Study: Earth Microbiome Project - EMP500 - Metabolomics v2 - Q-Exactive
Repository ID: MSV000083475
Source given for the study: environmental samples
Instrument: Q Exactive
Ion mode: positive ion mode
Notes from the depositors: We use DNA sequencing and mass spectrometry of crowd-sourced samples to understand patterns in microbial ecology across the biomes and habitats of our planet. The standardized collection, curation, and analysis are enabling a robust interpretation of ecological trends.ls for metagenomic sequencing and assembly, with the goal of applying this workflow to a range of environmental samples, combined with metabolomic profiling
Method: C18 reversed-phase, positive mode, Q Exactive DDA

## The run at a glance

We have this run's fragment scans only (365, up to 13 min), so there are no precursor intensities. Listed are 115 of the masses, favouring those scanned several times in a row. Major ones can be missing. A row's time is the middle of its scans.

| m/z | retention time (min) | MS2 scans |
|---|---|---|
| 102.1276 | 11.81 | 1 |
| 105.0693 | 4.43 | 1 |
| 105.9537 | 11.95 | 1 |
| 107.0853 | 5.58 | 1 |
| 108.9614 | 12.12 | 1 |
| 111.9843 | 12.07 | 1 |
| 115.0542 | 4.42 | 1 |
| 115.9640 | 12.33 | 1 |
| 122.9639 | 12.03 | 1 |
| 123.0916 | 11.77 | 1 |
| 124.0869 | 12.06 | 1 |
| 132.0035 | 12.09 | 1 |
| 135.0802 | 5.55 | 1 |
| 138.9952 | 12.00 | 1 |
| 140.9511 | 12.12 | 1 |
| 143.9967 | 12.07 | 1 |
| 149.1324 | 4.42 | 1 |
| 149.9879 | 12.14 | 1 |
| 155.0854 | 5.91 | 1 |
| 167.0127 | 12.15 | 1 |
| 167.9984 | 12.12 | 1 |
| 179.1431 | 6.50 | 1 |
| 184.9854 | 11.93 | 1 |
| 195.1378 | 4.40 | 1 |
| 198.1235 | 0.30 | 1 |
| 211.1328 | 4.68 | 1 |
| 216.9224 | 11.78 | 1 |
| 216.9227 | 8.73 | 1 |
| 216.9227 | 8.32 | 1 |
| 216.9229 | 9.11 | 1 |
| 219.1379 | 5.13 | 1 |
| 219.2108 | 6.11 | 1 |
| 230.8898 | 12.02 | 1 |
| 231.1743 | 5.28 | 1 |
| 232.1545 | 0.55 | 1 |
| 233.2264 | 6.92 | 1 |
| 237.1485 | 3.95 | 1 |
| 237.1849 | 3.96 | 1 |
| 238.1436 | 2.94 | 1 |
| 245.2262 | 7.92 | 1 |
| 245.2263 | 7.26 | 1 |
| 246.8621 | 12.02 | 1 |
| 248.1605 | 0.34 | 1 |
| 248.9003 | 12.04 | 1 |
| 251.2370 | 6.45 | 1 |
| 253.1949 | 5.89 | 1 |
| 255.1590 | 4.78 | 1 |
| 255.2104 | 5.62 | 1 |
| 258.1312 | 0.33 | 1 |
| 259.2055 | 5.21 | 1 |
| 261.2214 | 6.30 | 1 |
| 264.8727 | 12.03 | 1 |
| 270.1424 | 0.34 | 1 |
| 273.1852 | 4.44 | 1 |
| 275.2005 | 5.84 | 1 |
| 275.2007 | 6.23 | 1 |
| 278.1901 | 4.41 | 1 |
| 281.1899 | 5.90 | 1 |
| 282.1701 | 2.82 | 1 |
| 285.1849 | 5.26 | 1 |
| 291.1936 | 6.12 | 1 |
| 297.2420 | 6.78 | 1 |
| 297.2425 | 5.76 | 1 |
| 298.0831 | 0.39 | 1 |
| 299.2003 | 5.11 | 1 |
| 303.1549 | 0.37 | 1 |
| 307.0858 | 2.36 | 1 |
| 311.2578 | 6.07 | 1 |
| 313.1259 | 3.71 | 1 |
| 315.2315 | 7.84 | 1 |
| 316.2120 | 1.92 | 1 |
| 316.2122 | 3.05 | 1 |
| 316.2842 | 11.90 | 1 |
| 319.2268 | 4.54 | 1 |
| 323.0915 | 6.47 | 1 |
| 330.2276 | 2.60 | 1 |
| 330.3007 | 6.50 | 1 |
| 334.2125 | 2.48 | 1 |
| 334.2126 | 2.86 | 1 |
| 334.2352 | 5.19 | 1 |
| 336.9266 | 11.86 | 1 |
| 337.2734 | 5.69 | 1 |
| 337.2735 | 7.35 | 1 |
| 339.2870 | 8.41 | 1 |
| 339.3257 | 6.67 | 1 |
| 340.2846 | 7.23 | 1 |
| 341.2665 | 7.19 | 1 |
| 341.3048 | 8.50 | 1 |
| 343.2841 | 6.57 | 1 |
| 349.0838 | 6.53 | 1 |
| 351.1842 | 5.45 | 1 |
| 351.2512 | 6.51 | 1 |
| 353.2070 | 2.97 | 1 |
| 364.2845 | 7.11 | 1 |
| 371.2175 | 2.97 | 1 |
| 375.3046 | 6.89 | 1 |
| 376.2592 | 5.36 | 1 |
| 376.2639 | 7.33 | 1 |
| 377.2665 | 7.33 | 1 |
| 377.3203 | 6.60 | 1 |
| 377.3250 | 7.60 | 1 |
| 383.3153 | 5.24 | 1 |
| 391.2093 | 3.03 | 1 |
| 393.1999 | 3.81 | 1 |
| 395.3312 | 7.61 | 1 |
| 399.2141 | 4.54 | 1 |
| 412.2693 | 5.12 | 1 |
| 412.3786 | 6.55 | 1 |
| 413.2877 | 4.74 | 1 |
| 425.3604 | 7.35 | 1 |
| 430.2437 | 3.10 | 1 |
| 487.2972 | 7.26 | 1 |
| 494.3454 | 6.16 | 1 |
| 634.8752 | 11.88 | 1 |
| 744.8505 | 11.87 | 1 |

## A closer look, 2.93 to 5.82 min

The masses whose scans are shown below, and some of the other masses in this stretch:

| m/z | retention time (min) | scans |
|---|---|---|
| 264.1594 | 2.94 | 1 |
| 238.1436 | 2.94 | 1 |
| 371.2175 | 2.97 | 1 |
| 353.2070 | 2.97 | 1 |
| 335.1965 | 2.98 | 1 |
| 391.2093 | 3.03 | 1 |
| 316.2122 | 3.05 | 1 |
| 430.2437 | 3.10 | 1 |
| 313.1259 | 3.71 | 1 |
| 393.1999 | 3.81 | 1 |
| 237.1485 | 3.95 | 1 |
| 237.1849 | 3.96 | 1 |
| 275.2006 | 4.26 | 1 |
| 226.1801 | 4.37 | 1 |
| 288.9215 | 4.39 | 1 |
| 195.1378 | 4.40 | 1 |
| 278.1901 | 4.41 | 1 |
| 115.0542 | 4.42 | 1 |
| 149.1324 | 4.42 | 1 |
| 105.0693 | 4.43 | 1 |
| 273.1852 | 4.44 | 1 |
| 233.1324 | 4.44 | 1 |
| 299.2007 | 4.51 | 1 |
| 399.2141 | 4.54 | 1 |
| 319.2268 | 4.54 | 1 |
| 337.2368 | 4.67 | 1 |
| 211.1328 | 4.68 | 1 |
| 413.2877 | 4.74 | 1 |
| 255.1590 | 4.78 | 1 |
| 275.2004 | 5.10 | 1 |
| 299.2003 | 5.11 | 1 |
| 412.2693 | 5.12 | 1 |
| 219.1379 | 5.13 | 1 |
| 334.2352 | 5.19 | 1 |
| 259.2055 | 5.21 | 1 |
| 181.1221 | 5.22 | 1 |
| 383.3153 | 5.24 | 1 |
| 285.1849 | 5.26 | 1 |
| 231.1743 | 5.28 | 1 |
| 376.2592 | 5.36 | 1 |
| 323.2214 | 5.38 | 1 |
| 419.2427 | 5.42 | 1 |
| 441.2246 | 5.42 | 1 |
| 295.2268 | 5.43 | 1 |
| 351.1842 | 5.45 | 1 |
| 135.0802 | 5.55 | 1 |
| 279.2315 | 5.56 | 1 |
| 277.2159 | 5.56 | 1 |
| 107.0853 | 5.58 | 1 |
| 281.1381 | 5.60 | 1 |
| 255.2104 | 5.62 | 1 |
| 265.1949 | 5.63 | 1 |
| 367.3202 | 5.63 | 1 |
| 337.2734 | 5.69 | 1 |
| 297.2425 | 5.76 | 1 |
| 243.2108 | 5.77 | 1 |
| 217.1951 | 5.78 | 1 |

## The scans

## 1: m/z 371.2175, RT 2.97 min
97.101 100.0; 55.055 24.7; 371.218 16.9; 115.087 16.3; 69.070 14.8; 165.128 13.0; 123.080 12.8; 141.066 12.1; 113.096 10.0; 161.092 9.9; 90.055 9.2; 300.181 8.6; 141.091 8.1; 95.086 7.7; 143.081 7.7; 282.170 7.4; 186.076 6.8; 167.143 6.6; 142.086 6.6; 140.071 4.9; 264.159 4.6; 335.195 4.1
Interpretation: Ion formula C18H31N2O6+; adduct and structure open. This ion alone may not settle the call.
Peak assignments:
55.055: C4H7+
69.070: C5H9+
90.055: C3H8NO2+
95.086: C7H11+
97.101: C7H13+
113.096: C7H13O+
115.087: C5H11N2O+
123.080: C8H11O+
140.071: C7H10NO2+
141.066: C6H9N2O2+
141.091: C8H13O2+
142.086: C7H12NO2+
143.081: C6H11N2O2+
161.092: C6H13N2O3+
165.128: C11H17O+
167.143: C11H19O+
186.076: C8H12NO4+
264.159: C15H22NO3+
282.170: C15H24NO4+ loss of C3H7NO2
300.181: C15H26NO5+ loss of C3H5NO
371.218: C18H31N2O6+ precursor

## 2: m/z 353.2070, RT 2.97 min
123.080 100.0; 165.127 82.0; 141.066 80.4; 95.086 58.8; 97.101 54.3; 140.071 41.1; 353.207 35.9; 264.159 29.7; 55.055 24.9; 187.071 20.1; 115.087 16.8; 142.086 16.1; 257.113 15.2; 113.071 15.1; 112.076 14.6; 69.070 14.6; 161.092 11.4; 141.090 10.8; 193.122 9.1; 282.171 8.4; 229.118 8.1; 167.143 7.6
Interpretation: Ion formula C18H29N2O5+; adduct and structure open.
Peak assignments:
55.055: C4H7+
69.070: C5H9+
95.086: C7H11+
97.101: C7H13+
112.076: C6H10NO+
113.071: C5H9N2O+
115.087: C5H11N2O+
123.080: C8H11O+
140.071: C7H10NO2+
141.066: C6H9N2O2+
142.086: C7H12NO2+
161.092: C6H13N2O3+
165.127: C11H17O+
167.143: C11H19O+
187.071: C7H11N2O4+
193.122: C12H17O2+
229.118: C10H17N2O4+
257.113: C11H17N2O5+ loss of C7H12
264.159: C15H22NO3+ loss of C3H7NO2
282.171: C15H24NO4+ loss of C3H5NO
353.207: C18H29N2O5+ precursor

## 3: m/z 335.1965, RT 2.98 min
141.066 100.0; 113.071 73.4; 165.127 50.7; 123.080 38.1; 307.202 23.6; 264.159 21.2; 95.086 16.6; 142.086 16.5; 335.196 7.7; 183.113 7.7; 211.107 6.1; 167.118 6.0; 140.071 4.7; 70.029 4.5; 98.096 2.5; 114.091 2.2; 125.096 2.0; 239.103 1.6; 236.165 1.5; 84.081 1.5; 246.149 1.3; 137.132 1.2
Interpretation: Ion formula C18H27N2O4+; adduct and structure open. Likely class: Carboxylic acids and derivatives.
Peak assignments:
70.029: C3H4NO+
95.086: C7H11+
113.071: C5H9N2O+
123.080: C8H11O+
140.071: C7H10NO2+
141.066: C6H9N2O2+
142.086: C7H12NO2+
165.127: C11H17O+
167.118: C9H15N2O+
183.113: C9H15N2O2+
211.107: C10H15N2O3+
264.159: C15H22NO3+ loss of C3H5NO
307.202: C17H27N2O3+ loss of CO
335.196: C18H27N2O4+ precursor

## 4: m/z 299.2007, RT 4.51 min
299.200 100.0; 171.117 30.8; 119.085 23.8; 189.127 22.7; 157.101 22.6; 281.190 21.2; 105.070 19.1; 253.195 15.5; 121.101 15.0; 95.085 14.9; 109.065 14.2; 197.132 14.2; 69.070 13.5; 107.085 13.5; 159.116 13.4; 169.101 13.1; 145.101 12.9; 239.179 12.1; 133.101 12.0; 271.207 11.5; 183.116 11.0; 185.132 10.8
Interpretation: Ion formula C20H27O2+; adduct and structure open.
Peak assignments:
69.070: C5H9+
95.085: C7H11+
105.070: C8H9+
107.085: C8H11+
109.065: C7H9O+
119.085: C9H11+
121.101: C9H13+
133.101: C10H13+
145.101: C11H13+
157.101: C12H13+
159.116: C12H15+
169.101: C13H13+
171.117: C13H15+
183.116: C14H15+
185.132: C14H17+
189.127: C13H17O+
197.132: C15H17+
239.179: C18H23+ loss of C2H4O2
253.195: C19H25+ loss of CH2O2
271.207: C19H27O+ loss of CO
281.190: C20H25O+ loss of H2O
299.200: C20H27O2+ precursor

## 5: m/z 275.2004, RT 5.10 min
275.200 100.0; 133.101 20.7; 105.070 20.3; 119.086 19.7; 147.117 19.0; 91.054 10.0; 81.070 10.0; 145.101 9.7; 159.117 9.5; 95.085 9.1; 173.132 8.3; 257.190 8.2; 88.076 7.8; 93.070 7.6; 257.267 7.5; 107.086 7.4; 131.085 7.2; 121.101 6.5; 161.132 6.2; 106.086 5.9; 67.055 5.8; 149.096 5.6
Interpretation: C18H28O3, seen as [M+H-H2O]+: FA 18:4;O. Compound class: fatty acid.
Peak assignments:
67.055: C5H7+
81.070: C6H9+
91.054: C7H7+
93.070: C7H9+
95.085: C7H11+
105.070: C8H9+
107.086: C8H11+
119.086: C9H11+
121.101: C9H13+
131.085: C10H11+
133.101: C10H13+
145.101: C11H13+
147.117: C11H15+
149.096: C10H13O+
159.117: C12H15+
161.132: C12H17+
173.132: C13H17+
257.190: C18H25O+ loss of H2O
275.200: C18H27O2+ precursor

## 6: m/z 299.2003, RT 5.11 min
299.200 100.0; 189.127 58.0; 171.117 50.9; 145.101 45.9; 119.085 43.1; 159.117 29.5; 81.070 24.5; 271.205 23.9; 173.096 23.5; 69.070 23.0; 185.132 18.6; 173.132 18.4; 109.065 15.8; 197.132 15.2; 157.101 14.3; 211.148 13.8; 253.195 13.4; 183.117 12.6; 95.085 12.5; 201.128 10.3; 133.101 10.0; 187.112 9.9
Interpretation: Ion formula C20H27O2+; adduct and structure open.
Peak assignments:
69.070: C5H9+
81.070: C6H9+
95.085: C7H11+
109.065: C7H9O+
119.085: C9H11+
133.101: C10H13+
145.101: C11H13+
157.101: C12H13+
159.117: C12H15+
171.117: C13H15+
173.096: C12H13O+
173.132: C13H17+
183.117: C14H15+
185.132: C14H17+
187.112: C13H15O+
189.127: C13H17O+
197.132: C15H17+
201.128: C14H17O+ loss of C6H10O
211.148: C16H19+ loss of C4H8O2
253.195: C19H25+ loss of CH2O2
271.205: C19H27O+ loss of CO
299.200: C20H27O2+ precursor

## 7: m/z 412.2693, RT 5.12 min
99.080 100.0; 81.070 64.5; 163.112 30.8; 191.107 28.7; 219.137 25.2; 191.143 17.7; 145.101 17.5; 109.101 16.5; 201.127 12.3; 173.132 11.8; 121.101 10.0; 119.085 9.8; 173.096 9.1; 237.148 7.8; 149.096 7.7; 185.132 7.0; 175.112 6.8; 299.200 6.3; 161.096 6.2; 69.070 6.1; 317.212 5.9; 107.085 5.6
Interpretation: C22H38NO6+; most likely C22H34O6 as [M+NH4]+. No structure assigned.
Peak assignments:
69.070: C5H9+
81.070: C6H9+
99.080: C6H11O+
107.085: C8H11+
109.101: C8H13+
119.085: C9H11+
121.101: C9H13+
145.101: C11H13+
149.096: C10H13O+
161.096: C11H13O+
163.112: C11H15O+
173.096: C12H13O+
173.132: C13H17+
175.112: C12H15O+
185.132: C14H17+
191.107: C12H15O2+
191.143: C13H19O+
201.127: C14H17O+
219.137: C14H19O2+
237.148: C14H21O3+
299.200: C20H27O2+

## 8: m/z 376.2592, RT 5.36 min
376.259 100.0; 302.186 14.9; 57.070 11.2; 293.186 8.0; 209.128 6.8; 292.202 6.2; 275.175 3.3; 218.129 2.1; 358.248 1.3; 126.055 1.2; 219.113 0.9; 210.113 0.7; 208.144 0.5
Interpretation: [M+H]+ of C21H33N3O3, probably CC(C)(C)C(=O)Nc1cc(NC(=O)C(C)(C)C)cc(NC(=O)C(C)(C)C)c1. Likely class: Benzene and substituted derivatives.
Peak assignments:
57.070: C4H9+ from *C(C)(C)C
126.055: C6H8NO2+
209.128: C11H17N2O2+
210.113: C11H16NO3+
218.129: C12H16N3O+
219.113: C12H15N2O2+
275.175: C16H23N2O2+ from *c1cc(NC(=O)C(C)(C)C)cc(NC(=O)C(C)(C)C)c1
292.202: C16H26N3O2+ from *Nc1cc(NC(=O)C(C)(C)C)cc(NC(=O)C(C)(C)C)c1
293.186: C16H25N2O3+ loss of C5H9N
302.186: C17H24N3O2+ loss of C4H10O
358.248: C21H32N3O2+ loss of H2O
376.259: C21H34N3O3+ precursor
Structure candidates for C21H33N3O3 [M+H]+, most likely first:
CC(C)(C)C(=O)Nc1cc(NC(=O)C(C)(C)C)cc(NC(=O)C(C)(C)C)c1 75%
something else 25%

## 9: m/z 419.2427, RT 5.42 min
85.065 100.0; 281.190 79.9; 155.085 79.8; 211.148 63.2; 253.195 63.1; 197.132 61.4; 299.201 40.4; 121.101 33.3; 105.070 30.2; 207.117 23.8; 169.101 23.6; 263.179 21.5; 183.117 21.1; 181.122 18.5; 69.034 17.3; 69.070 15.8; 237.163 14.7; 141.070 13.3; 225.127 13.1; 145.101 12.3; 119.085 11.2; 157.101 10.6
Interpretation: Ion formula C24H35O6+; adduct and structure open.
Peak assignments:
69.034: C4H5O+
69.070: C5H9+
85.065: C5H9O+
105.070: C8H9+
119.085: C9H11+
121.101: C9H13+
141.070: C11H9+
145.101: C11H13+
155.085: C12H11+
157.101: C12H13+
169.101: C13H13+
181.122: C11H17O2+
183.117: C14H15+
197.132: C15H17+
207.117: C16H15+
211.148: C16H19+
225.127: C16H17O+
237.163: C18H21+
253.195: C19H25+
281.190: C20H25O+
299.201: C20H27O2+

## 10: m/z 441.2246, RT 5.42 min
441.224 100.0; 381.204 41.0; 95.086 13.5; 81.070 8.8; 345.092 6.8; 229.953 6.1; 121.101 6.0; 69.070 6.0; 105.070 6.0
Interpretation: C24H34NaO6+; most likely C24H34O6 as [M+Na]+. No structure assigned.
Peak assignments:
69.070: C5H9+
81.070: C6H9+
95.086: C7H11+
105.070: C8H9+
121.101: C9H13+
381.204: C22H30NaO4+ loss of C2H4O2
441.224: C24H34NaO6+ precursor
Structure candidates for C24H34O6 [M+Na]+, most likely first:
CC(=O)OC1CC2=C(COC2=O)C2(C)C(OC(C)=O)CC3C(C)(C)CCCC3(C)C12 5%
COC(=O)C1(C)CCCC2(C)C(CCc3ccoc3C=O)C(COC(C)=O)CCC12 5%
C=C1CCC2C(C)(COC(C)=O)CCCC2(C)C1CCC1=CC(=O)OC1OC(C)=O (in silico) 4%
Mexrenoic acid, COC(=O)C1CC2=CC(=O)CCC2(C)C2CCC3(C)C(CCC3(O)CCC(=O)O)C12 4%
something else 82%

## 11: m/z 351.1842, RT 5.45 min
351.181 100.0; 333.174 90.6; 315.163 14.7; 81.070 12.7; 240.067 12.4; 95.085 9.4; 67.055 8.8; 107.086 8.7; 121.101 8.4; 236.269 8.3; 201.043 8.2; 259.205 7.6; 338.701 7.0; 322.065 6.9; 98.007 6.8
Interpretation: Precursor loses H2O to 333.174, 2 H2O to 315.163. Fragments with one fitting formula: 121.101 C9H13+, 107.086 C8H11+, 95.085 C7H11+, 81.070 C6H9+, 67.055 C5H7+. Formula: undetermined. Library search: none.

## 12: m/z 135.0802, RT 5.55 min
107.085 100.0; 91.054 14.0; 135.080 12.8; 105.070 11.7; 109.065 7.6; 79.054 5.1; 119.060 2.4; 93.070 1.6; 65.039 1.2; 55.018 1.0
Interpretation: C9H11O+; most likely C9H10O as [M+H]+. No structure assigned. Likely class: Benzene and substituted derivatives.
Peak assignments:
79.054: C6H7+ loss of C3H4O
91.054: C7H7+ loss of C2H4O
105.070: C8H9+ loss of CH2O
107.085: C8H11+ loss of CO
109.065: C7H9O+ loss of C2H2
135.080: C9H11O+ precursor
Structure candidates for C9H10O [M+H]+, most likely first:
3,4-Dimethylbenzaldehyde, Cc1ccc(C=O)cc1C 15%
2,4-Dimethylbenzaldehyde, Cc1ccc(C=O)c(C)c1 7%
3,5-Dimethylbenzaldehyde, Cc1cc(C)cc(C=O)c1 4%
something else 74%

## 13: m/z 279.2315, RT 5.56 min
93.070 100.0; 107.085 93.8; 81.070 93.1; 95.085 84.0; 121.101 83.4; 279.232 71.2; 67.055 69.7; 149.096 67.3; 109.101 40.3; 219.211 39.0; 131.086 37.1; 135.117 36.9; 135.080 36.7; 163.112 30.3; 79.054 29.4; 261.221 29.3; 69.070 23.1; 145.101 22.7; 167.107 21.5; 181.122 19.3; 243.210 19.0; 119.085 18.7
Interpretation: Ion formula C18H31O2+; adduct and structure open. Likely class: Fatty Acyls.
Peak assignments:
67.055: C5H7+
69.070: C5H9+
79.054: C6H7+
81.070: C6H9+
93.070: C7H9+
95.085: C7H11+
107.085: C8H11+
109.101: C8H13+
119.085: C9H11+
121.101: C9H13+
131.086: C10H11+
135.080: C9H11O+
135.117: C10H15+
145.101: C11H13+
149.096: C10H13O+
163.112: C11H15O+
167.107: C10H15O2+
181.122: C11H17O2+ loss of C7H14
219.211: C16H27+ loss of C2H4O2
243.210: C18H27+ loss of 2 H2O
261.221: C18H29O+ loss of H2O
279.232: C18H31O2+ precursor

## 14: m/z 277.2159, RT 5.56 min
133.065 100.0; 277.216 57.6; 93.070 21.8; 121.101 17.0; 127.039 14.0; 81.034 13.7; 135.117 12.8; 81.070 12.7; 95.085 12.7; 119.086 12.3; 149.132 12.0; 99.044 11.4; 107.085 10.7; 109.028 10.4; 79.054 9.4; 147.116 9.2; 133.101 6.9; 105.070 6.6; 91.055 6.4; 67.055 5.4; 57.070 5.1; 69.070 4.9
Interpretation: Ion formula C18H29O2+; adduct and structure open.
Peak assignments:
57.070: C4H9+
67.055: C5H7+
69.070: C5H9+
79.054: C6H7+
81.034: C5H5O+
81.070: C6H9+
91.055: C7H7+
93.070: C7H9+
95.085: C7H11+
99.044: C5H7O2+
105.070: C8H9+
107.085: C8H11+
109.028: C6H5O2+
119.086: C9H11+
121.101: C9H13+
133.065: C9H9O+
133.101: C10H13+
135.117: C10H15+
147.116: C11H15+
149.132: C11H17+
277.216: C18H29O2+ precursor

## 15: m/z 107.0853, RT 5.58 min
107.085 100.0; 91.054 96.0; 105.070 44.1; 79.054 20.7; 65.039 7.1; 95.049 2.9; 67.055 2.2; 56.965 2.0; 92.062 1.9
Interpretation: Ion formula C8H11+; adduct and structure open.
Peak assignments:
65.039: C5H5+ loss of C3H6
79.054: C6H7+ loss of C2H4
91.054: C7H7+ loss of CH4
107.085: C8H11+ precursor
Structure candidates for C8H12O [M+H-H2O]+, most likely first:
2,5-dimethylcyclohexa-2,4-dien-1-ol, CC1=CC=C(C)C(O)C1 7%
1,5-dimethylcyclohexa-2,4-dien-1-ol, CC1=CC=CC(C)(O)C1 6%
1,4-dimethylcyclohexa-2,4-dien-1-ol, CC1=CCC(C)(O)C=C1 5%
something else 82%

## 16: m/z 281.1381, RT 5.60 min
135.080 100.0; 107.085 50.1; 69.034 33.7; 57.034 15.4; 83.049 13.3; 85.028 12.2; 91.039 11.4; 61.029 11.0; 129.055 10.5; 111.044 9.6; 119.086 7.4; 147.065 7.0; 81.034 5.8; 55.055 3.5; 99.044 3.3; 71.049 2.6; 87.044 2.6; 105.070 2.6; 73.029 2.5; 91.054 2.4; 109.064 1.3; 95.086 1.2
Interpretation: Ion formula C15H21O5+; adduct and structure open.
Peak assignments:
57.034: C3H5O+
61.029: C2H5O2+
69.034: C4H5O+
81.034: C5H5O+
83.049: C5H7O+
85.028: C4H5O2+
91.039: C3H7O3+
107.085: C8H11+
111.044: C6H7O2+
119.086: C9H11+
129.055: C6H9O3+
135.080: C9H11O+
147.065: C6H11O4+
Structure candidates for C15H22O6 [M+H-H2O]+, most likely first:
Cc1ccc(C2OC(CO)C(O)C(C(O)CO)O2)cc1C 27%
Cc1ccc(C2OCC(O)C(C(O)C(O)CO)O2)cc1C 9%
Cc1ccc(C2OCC(O)C(C(O)C(O)CO)O2)c(C)c1 7%
something else 57%

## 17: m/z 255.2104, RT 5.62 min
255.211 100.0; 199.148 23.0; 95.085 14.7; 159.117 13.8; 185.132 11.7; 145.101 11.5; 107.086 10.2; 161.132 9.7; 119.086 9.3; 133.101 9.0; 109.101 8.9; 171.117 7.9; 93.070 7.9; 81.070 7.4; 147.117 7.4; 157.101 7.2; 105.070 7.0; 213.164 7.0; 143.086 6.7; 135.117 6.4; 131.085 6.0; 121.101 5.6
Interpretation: Ion formula C19H27+; adduct and structure open.
Peak assignments:
81.070: C6H9+
93.070: C7H9+
95.085: C7H11+
105.070: C8H9+
107.086: C8H11+
109.101: C8H13+
119.086: C9H11+
121.101: C9H13+
131.085: C10H11+
133.101: C10H13+
135.117: C10H15+
143.086: C11H11+
145.101: C11H13+
147.117: C11H15+
157.101: C12H13+ loss of C7H14
159.117: C12H15+ loss of C7H12
161.132: C12H17+ loss of C7H10
171.117: C13H15+ loss of C6H12
185.132: C14H17+ loss of C5H10
199.148: C15H19+ loss of C4H8
213.164: C16H21+ loss of C3H6
255.211: C19H27+ precursor

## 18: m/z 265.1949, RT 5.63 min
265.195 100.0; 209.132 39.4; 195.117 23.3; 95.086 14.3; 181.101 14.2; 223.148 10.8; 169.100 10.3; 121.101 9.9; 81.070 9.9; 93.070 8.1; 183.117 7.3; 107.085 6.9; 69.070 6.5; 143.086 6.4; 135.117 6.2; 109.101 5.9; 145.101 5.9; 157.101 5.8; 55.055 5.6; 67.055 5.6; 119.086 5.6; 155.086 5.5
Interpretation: Ion formula C20H25+; adduct and structure open.
Peak assignments:
55.055: C4H7+
67.055: C5H7+
69.070: C5H9+
81.070: C6H9+
93.070: C7H9+
95.086: C7H11+
107.085: C8H11+
109.101: C8H13+
119.086: C9H11+
121.101: C9H13+
135.117: C10H15+
143.086: C11H11+
145.101: C11H13+
155.086: C12H11+
157.101: C12H13+
169.100: C13H13+ loss of C7H12
181.101: C14H13+ loss of C6H12
183.117: C14H15+ loss of C6H10
195.117: C15H15+ loss of C5H10
209.132: C16H17+ loss of C4H8
223.148: C17H19+ loss of C3H6
265.195: C20H25+ precursor

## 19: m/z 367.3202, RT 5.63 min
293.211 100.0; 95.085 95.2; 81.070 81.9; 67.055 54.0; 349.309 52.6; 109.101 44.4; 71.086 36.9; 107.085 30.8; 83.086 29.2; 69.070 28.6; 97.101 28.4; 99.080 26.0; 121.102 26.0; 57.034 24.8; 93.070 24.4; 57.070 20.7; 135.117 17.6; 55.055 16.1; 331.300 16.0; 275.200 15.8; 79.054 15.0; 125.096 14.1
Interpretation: C23H43O3+; most likely C23H42O3 as [M+H]+. No structure assigned.
Peak assignments:
55.055: C4H7+
57.034: C3H5O+
57.070: C4H9+
67.055: C5H7+
69.070: C5H9+
71.086: C5H11+
79.054: C6H7+
81.070: C6H9+
83.086: C6H11+
93.070: C7H9+
95.085: C7H11+
97.101: C7H13+
99.080: C6H11O+
107.085: C8H11+
109.101: C8H13+
121.102: C9H13+
125.096: C8H13O+
135.117: C10H15+
331.300: C23H39O+ loss of 2 H2O
349.309: C23H41O2+ loss of H2O

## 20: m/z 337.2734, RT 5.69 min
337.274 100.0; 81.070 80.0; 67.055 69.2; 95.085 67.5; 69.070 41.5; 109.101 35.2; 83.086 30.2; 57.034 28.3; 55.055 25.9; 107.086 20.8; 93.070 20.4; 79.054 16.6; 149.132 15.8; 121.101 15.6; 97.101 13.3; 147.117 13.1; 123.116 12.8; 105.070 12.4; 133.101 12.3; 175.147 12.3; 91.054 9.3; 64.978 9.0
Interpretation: Ion formula C21H37O3+; adduct and structure open.
Peak assignments:
55.055: C4H7+
57.034: C3H5O+
67.055: C5H7+
69.070: C5H9+
79.054: C6H7+
81.070: C6H9+
83.086: C6H11+
91.054: C7H7+
93.070: C7H9+
95.085: C7H11+
97.101: C7H13+
105.070: C8H9+
107.086: C8H11+
109.101: C8H13+
121.101: C9H13+
123.116: C9H15+
133.101: C10H13+
147.117: C11H15+
149.132: C11H17+
175.147: C13H19+
337.274: C21H37O3+ precursor

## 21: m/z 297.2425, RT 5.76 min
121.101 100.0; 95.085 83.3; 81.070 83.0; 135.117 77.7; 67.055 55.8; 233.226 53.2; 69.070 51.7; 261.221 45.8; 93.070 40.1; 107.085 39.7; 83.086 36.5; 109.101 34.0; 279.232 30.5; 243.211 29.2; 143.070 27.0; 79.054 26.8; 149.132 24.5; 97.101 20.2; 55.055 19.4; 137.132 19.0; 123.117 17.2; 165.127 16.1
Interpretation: Ion formula C18H33O3+; adduct and structure open.
Peak assignments:
55.055: C4H7+
67.055: C5H7+
69.070: C5H9+
79.054: C6H7+
81.070: C6H9+
83.086: C6H11+
93.070: C7H9+
95.085: C7H11+
97.101: C7H13+
107.085: C8H11+
109.101: C8H13+
121.101: C9H13+
123.117: C9H15+
135.117: C10H15+
137.132: C10H17+
143.070: C7H11O3+
149.132: C11H17+
165.127: C11H17O+
233.226: C17H29+ loss of CH2O2 + H2O
243.211: C18H27+ loss of 3 H2O
261.221: C18H29O+ loss of 2 H2O
279.232: C18H31O2+ loss of H2O

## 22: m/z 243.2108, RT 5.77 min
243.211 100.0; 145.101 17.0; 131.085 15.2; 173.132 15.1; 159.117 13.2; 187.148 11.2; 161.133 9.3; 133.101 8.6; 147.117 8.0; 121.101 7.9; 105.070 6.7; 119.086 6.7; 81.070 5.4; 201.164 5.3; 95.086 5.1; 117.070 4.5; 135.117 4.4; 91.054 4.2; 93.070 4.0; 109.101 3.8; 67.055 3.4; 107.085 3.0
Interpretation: Ion formula C18H27+; adduct and structure open.
Peak assignments:
67.055: C5H7+
81.070: C6H9+
91.054: C7H7+
93.070: C7H9+
95.086: C7H11+
105.070: C8H9+
107.085: C8H11+
109.101: C8H13+
117.070: C9H9+
119.086: C9H11+
121.101: C9H13+
131.085: C10H11+
133.101: C10H13+
135.117: C10H15+
145.101: C11H13+ loss of C7H14
147.117: C11H15+ loss of C7H12
159.117: C12H15+ loss of C6H12
161.133: C12H17+ loss of C6H10
173.132: C13H17+ loss of C5H10
187.148: C14H19+ loss of C4H8
201.164: C15H21+ loss of C3H6
243.211: C18H27+ precursor

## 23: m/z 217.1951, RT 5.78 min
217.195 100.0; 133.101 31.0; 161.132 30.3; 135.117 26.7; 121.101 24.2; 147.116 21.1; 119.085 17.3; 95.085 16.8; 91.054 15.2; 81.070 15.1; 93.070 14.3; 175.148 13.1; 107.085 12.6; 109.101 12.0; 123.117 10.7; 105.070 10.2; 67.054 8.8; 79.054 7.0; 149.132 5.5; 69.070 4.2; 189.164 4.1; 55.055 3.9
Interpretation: Ion formula C16H25+; adduct and structure open.
Peak assignments:
55.055: C4H7+
67.054: C5H7+
69.070: C5H9+
79.054: C6H7+
81.070: C6H9+
91.054: C7H7+
93.070: C7H9+
95.085: C7H11+
105.070: C8H9+
107.085: C8H11+
109.101: C8H13+
119.085: C9H11+ loss of C7H14
121.101: C9H13+ loss of C7H12
123.117: C9H15+ loss of C7H10
133.101: C10H13+ loss of C6H12
135.117: C10H15+ loss of C6H10
147.116: C11H15+ loss of C5H10
149.132: C11H17+ loss of C5H8
161.132: C12H17+ loss of C4H8
175.148: C13H19+ loss of C3H6
189.164: C14H21+ loss of C2H4
217.195: C16H25+ precursor

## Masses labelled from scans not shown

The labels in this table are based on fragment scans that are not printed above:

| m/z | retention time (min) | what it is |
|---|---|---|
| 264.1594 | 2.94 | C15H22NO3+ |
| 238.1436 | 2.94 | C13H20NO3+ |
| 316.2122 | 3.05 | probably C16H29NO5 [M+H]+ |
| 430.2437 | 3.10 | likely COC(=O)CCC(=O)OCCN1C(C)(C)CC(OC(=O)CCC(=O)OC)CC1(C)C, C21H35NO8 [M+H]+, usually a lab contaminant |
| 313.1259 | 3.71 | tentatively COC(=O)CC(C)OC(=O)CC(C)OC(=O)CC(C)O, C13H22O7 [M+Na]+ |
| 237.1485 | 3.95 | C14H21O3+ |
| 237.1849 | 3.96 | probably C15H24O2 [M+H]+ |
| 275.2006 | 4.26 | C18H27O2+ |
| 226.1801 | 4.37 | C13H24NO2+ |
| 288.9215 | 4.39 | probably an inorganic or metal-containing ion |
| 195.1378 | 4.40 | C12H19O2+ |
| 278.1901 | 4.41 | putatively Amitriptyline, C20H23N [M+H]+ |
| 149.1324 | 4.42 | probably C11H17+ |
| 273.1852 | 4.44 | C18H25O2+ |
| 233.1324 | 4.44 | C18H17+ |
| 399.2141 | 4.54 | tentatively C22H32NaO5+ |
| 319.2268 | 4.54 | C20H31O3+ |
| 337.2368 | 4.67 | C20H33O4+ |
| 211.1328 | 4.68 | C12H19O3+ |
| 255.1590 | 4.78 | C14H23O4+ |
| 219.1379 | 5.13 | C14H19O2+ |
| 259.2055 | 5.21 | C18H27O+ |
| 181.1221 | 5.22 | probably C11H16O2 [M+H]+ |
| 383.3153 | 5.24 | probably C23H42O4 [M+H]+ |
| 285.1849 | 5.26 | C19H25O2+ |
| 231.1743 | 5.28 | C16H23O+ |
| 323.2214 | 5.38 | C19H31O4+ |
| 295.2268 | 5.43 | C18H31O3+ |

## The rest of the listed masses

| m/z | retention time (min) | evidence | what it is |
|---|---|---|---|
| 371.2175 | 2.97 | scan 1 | probably C18H31N2O6+ |
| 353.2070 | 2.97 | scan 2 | C18H29N2O5+ |
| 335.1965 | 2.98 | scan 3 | C18H27N2O4+ |
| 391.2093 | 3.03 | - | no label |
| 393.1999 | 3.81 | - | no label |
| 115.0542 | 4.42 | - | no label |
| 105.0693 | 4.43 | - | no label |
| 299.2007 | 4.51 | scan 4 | C20H27O2+ |
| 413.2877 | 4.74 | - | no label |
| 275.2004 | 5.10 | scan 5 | putatively FA 18:4;O, C18H28O3 [M+H-H2O]+ |
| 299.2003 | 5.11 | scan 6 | C20H27O2+ |
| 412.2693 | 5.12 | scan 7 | probably C22H34O6 [M+NH4]+ |
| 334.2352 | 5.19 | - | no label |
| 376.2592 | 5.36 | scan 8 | likely CC(C)(C)C(=O)Nc1cc(NC(=O)C(C)(C)C)cc(NC(=O)C(C)(C)C)c1, C21H33N3O3 [M+H]+, usually a lab contaminant |
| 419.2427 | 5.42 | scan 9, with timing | probably [M+H]+ of the molecule that gives 441.2246 (C24H34O6) |
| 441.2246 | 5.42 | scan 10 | probably C24H34O6 [M+Na]+ |
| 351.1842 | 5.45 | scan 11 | no label |
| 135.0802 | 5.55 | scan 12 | probably C9H10O [M+H]+ |
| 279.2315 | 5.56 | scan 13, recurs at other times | C18H31O2+ (perhaps background, or a peak's tail) |
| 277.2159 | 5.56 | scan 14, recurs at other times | C18H29O2+ (perhaps background, or a peak's tail) |
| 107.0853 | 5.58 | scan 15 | C8H11+ |
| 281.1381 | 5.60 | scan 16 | C15H21O5+ |
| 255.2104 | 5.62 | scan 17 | C19H27+ |
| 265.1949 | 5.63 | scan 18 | C20H25+ |
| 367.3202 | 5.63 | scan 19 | probably C23H42O3 [M+H]+ |
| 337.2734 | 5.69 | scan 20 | C21H37O3+ |
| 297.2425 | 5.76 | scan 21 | C18H33O3+ |
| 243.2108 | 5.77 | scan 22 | C18H27+ |
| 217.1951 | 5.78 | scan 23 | C16H25+ |

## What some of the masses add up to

- At 5.42 min, 2 masses probably come from one molecule, C24H34O6: 441.2246 [M+Na]+ and 419.2427 [M+H]+.